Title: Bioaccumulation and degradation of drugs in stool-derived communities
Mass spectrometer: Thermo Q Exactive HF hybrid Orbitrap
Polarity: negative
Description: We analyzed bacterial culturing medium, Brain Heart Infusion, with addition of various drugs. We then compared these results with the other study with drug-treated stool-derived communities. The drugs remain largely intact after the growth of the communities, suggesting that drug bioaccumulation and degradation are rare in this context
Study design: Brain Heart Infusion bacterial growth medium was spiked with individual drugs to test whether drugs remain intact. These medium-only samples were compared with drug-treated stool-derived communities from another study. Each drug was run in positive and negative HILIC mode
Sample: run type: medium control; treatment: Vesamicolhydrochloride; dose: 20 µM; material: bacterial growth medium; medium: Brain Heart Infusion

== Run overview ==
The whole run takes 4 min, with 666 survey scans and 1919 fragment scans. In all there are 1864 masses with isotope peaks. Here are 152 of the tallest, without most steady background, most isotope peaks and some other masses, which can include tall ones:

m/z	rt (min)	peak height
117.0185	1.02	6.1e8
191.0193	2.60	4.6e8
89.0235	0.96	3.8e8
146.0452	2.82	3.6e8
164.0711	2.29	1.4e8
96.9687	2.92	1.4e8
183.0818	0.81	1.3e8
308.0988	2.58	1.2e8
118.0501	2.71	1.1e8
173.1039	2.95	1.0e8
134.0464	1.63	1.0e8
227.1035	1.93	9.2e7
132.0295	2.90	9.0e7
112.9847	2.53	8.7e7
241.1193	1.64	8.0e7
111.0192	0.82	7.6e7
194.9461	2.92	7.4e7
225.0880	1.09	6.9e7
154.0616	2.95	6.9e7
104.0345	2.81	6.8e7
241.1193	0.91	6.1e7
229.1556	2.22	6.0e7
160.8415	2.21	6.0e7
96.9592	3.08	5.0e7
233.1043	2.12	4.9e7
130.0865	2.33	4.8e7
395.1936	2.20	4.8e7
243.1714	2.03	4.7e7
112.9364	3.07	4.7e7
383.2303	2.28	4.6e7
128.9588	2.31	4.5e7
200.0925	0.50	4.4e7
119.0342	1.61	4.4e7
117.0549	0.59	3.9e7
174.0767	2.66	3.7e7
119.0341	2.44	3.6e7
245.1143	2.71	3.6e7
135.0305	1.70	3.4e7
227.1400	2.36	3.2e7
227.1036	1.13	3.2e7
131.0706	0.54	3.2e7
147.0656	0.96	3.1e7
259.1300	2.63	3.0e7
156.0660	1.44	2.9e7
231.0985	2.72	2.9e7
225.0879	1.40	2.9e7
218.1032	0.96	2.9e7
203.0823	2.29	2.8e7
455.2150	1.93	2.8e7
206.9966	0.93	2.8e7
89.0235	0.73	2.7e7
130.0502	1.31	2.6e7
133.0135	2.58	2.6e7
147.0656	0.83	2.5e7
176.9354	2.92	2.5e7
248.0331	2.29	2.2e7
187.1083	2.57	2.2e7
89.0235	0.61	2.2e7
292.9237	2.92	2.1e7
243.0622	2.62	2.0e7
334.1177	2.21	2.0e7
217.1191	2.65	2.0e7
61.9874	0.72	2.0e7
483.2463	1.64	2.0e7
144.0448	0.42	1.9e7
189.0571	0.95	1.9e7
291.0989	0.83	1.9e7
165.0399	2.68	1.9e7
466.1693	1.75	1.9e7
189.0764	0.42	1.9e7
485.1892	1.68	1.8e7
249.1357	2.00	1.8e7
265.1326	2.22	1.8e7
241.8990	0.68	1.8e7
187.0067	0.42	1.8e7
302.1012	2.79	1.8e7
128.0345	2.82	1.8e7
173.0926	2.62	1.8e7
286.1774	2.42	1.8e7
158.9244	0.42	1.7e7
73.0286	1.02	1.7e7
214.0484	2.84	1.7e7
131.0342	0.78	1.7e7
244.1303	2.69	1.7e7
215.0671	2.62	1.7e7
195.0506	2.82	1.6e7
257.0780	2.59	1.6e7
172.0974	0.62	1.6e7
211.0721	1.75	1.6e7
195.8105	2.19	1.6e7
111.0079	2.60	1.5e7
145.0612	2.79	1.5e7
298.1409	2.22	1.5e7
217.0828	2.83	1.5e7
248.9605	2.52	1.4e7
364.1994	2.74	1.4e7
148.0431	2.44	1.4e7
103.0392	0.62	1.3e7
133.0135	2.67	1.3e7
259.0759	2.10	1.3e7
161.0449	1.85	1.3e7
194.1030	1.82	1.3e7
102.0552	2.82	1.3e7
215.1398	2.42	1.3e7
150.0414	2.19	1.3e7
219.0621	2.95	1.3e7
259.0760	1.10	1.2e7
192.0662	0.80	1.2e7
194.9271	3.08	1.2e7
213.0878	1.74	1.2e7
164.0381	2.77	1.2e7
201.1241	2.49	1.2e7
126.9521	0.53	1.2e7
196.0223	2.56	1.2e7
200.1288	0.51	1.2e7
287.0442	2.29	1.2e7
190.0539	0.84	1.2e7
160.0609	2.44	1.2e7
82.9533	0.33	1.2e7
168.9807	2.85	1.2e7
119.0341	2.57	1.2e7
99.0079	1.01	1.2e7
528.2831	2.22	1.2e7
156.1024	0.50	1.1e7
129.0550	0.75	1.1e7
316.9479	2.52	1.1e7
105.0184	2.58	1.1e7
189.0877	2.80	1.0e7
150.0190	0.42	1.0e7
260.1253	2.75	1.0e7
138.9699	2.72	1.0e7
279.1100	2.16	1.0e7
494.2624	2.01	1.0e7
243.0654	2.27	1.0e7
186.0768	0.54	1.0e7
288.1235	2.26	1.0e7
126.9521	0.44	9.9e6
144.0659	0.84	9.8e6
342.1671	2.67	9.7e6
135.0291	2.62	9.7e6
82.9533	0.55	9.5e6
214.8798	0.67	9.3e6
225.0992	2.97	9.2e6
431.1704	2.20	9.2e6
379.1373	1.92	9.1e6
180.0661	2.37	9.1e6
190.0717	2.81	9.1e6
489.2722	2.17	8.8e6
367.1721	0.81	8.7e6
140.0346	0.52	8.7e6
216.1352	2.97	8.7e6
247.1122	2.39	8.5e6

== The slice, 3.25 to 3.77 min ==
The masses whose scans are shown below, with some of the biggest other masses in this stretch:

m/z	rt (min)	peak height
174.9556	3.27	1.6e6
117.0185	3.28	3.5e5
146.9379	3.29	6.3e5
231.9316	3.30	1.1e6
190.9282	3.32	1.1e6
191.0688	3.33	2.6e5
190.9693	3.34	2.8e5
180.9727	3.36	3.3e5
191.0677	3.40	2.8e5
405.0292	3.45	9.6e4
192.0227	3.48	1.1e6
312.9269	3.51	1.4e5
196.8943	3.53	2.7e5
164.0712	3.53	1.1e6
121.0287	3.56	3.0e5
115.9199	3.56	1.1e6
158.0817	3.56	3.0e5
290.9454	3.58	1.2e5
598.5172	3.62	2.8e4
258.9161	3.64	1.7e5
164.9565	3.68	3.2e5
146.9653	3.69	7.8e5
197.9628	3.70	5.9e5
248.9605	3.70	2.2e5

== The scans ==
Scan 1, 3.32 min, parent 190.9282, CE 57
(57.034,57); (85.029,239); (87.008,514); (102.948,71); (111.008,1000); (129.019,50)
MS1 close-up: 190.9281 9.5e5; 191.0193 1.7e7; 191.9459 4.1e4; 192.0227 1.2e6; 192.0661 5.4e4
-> Likely inorganic or metal-containing ion. A better scan would help confirm this. (p = 0.78) The spectrum may be mixed.

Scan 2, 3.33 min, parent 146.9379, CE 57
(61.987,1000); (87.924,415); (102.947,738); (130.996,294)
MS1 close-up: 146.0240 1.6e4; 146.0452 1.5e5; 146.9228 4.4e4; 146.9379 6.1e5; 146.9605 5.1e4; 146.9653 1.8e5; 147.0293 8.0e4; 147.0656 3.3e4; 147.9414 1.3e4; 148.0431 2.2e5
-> Likely inorganic or metal-containing ion. (p = 0.80)

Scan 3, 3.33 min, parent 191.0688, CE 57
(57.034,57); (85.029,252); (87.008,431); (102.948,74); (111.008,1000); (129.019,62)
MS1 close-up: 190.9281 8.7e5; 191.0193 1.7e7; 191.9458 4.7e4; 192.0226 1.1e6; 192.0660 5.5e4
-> Tentative composition C6H11N2O5-. (p = 0.80) The spectrum may be mixed.
Peaks:
m/z 57.034 C3H5O-
m/z 85.029 C4H5O2-
m/z 87.008 C3H3O3-
m/z 111.008 C5H3O3-
m/z 129.019 C5H5O4- (CH6N2O lost)

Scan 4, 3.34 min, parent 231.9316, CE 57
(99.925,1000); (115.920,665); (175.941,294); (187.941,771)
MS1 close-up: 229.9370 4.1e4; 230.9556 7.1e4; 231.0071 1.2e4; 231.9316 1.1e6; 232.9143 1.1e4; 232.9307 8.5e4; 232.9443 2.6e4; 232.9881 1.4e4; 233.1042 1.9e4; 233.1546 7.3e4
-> Likely inorganic or metal-containing ion. (p = 0.65)

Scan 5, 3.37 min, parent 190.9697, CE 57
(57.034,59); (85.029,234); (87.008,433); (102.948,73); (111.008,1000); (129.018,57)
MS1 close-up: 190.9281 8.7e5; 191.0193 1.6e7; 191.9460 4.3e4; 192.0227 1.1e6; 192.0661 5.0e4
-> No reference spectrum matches. No confident formula. The spectrum may be mixed.

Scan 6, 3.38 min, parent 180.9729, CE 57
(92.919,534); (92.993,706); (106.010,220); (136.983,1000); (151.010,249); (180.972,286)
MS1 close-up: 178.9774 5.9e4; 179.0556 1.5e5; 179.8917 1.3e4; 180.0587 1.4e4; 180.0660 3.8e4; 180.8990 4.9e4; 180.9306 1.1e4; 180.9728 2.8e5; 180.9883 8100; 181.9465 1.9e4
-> Likely inorganic or metal-containing ion. A better scan would help confirm this. (p = 0.77)

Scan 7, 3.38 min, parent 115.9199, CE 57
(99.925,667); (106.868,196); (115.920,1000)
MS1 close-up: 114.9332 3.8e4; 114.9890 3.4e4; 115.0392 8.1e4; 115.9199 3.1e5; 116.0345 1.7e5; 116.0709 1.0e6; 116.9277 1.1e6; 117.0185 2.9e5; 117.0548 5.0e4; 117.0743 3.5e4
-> Likely inorganic or metal-containing ion. A better scan would help confirm this. (p = 0.78) The spectrum may be mixed.

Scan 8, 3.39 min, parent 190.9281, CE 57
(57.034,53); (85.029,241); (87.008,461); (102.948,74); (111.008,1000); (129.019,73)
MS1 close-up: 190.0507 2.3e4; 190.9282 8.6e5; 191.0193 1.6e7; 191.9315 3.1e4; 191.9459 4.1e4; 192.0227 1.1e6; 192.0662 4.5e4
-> Likely inorganic or metal-containing ion. A better scan would help confirm this. (p = 0.78) The spectrum may be mixed.

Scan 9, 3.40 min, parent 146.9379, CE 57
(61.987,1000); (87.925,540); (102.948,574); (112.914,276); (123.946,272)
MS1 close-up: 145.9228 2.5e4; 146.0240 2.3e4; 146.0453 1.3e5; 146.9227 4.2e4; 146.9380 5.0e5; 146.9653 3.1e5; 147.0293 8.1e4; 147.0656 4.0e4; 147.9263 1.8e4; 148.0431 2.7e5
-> Likely inorganic or metal-containing ion. (p = 0.80) The spectrum may be mixed.

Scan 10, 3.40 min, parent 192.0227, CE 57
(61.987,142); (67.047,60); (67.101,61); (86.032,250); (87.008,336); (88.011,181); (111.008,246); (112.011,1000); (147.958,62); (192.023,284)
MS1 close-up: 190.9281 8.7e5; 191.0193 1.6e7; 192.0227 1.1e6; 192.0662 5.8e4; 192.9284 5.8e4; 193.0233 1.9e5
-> Ion formula C6H7O7-; adduct and structure open. What was isolated is the M+1 isotope of that ion.

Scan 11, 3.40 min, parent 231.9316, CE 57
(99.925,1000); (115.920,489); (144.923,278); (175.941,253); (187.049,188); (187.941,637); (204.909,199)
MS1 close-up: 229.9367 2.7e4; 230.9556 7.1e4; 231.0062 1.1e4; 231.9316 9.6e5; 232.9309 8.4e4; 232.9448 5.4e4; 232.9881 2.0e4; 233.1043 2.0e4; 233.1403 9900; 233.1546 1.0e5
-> Likely inorganic or metal-containing ion. (p = 0.80)

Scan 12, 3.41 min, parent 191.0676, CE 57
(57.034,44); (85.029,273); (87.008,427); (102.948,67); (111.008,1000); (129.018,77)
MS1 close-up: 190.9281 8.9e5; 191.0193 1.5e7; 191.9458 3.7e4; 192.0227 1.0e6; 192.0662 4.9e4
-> Tentative composition C6H11N2O5-. (p = 0.80) The spectrum may be mixed.
Peaks:
m/z 57.034 C3H5O-
m/z 85.029 C4H5O2-
m/z 87.008 C3H3O3-
m/z 111.008 C5H3O3-
m/z 129.018 C5H5O4- (CH6N2O lost)

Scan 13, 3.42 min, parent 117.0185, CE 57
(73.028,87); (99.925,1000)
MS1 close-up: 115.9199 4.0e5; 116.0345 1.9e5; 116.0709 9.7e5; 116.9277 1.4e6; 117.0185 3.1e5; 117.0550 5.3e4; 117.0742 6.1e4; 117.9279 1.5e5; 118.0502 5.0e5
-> Tentative composition C4H5O4-. The spectrum may be mixed.

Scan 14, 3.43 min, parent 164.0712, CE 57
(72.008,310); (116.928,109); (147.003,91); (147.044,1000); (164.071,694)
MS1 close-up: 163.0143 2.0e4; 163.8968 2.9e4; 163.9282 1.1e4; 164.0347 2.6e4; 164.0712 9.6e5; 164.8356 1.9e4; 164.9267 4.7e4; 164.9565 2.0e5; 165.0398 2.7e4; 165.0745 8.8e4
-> [M-H]- of C9H11NO2, probably Phenylalanine, NC(Cc1ccccc1)C(=O)O. (p = 0.75). Likely class: Carboxylic acids and derivatives.
Peaks:
m/z 72.008 C2H2NO2- (C7H8 lost)
m/z 147.044 C9H7O2- (NH3 lost)
m/z 164.071 C9H10NO2- precursor
Chance of each structure for C9H11NO2 [M-H]-:
Phenylalanine, NC(Cc1ccccc1)C(=O)O (0.75)
none of these (0.25)

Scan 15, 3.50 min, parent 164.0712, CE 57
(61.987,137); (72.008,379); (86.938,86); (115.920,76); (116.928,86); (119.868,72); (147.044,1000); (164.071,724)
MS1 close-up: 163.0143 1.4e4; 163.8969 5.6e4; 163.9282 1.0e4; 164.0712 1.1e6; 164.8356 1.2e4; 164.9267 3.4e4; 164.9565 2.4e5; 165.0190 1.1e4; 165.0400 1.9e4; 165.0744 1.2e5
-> Ion formula C9H10NO2-; adduct and structure open. (p = 0.98). Likely class: Carboxylic acids and derivatives.
Peaks:
m/z 72.008 C2H2NO2- (C7H8 lost)
m/z 147.044 C9H7O2- (NH3 lost)
m/z 164.071 C9H10NO2- precursor

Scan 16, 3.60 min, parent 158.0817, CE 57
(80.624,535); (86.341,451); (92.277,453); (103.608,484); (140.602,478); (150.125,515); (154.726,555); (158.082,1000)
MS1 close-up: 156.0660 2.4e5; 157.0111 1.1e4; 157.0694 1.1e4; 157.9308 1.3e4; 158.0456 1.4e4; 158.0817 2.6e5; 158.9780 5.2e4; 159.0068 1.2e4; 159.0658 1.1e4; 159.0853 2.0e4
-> Tentative composition C7H12NO3-. A better scan would help confirm this. Much of the strong signal is not assigned to this ion.

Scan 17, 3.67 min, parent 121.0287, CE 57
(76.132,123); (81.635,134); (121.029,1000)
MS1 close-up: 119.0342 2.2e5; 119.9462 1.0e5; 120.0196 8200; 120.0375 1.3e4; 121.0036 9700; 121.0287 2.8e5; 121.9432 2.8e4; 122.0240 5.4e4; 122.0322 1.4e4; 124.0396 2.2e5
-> Tentative composition C7H5O2-. Possibly formed in the source.

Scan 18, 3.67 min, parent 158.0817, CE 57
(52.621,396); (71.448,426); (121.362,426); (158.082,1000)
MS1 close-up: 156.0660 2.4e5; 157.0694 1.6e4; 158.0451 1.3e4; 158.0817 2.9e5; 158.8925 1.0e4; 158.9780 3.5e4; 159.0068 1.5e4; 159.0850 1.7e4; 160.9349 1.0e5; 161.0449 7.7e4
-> Tentative composition C7H12NO3-. A better scan would help confirm this. Much of the strong signal is not assigned to this ion.

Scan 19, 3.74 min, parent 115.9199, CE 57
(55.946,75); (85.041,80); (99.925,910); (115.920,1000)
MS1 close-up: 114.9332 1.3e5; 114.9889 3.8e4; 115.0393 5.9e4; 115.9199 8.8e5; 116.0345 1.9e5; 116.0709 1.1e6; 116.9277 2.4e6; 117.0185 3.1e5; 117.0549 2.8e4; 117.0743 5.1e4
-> Likely inorganic or metal-containing ion. A better scan would help confirm this. (p = 0.78) The spectrum may be mixed.

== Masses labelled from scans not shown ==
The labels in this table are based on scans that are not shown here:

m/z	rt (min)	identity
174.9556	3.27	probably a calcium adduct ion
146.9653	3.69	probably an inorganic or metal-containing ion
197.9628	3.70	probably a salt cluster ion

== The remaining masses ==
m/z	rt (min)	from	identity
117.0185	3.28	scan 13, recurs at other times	tentatively C4H5O4- (the spectrum may be mixed) (perhaps background, or a peak's tail)
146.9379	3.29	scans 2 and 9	probably an inorganic or metal-containing ion
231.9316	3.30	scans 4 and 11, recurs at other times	probably an inorganic or metal-containing ion (perhaps background, or a peak's tail)
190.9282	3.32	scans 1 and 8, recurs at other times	probably an inorganic or metal-containing ion (perhaps background, or a peak's tail)
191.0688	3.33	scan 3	tentatively C6H11N2O5- (the spectrum may be mixed)
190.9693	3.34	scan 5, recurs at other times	unknown (perhaps background, or a peak's tail)
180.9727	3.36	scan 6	probably an inorganic or metal-containing ion
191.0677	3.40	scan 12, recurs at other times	tentatively C6H11N2O5- (the spectrum may be mixed) (perhaps background, or a peak's tail)
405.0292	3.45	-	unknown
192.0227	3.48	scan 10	perhaps an isotope peak of C6H7O7-
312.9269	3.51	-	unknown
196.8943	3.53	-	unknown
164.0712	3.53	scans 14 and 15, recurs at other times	likely Phenylalanine, C9H11NO2 [M-H]- (perhaps background, or a peak's tail)
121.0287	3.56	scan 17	tentatively C7H5O2-
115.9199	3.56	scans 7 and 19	probably an inorganic or metal-containing ion
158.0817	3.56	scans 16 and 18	tentatively C7H12NO3- (the spectrum may be mixed)
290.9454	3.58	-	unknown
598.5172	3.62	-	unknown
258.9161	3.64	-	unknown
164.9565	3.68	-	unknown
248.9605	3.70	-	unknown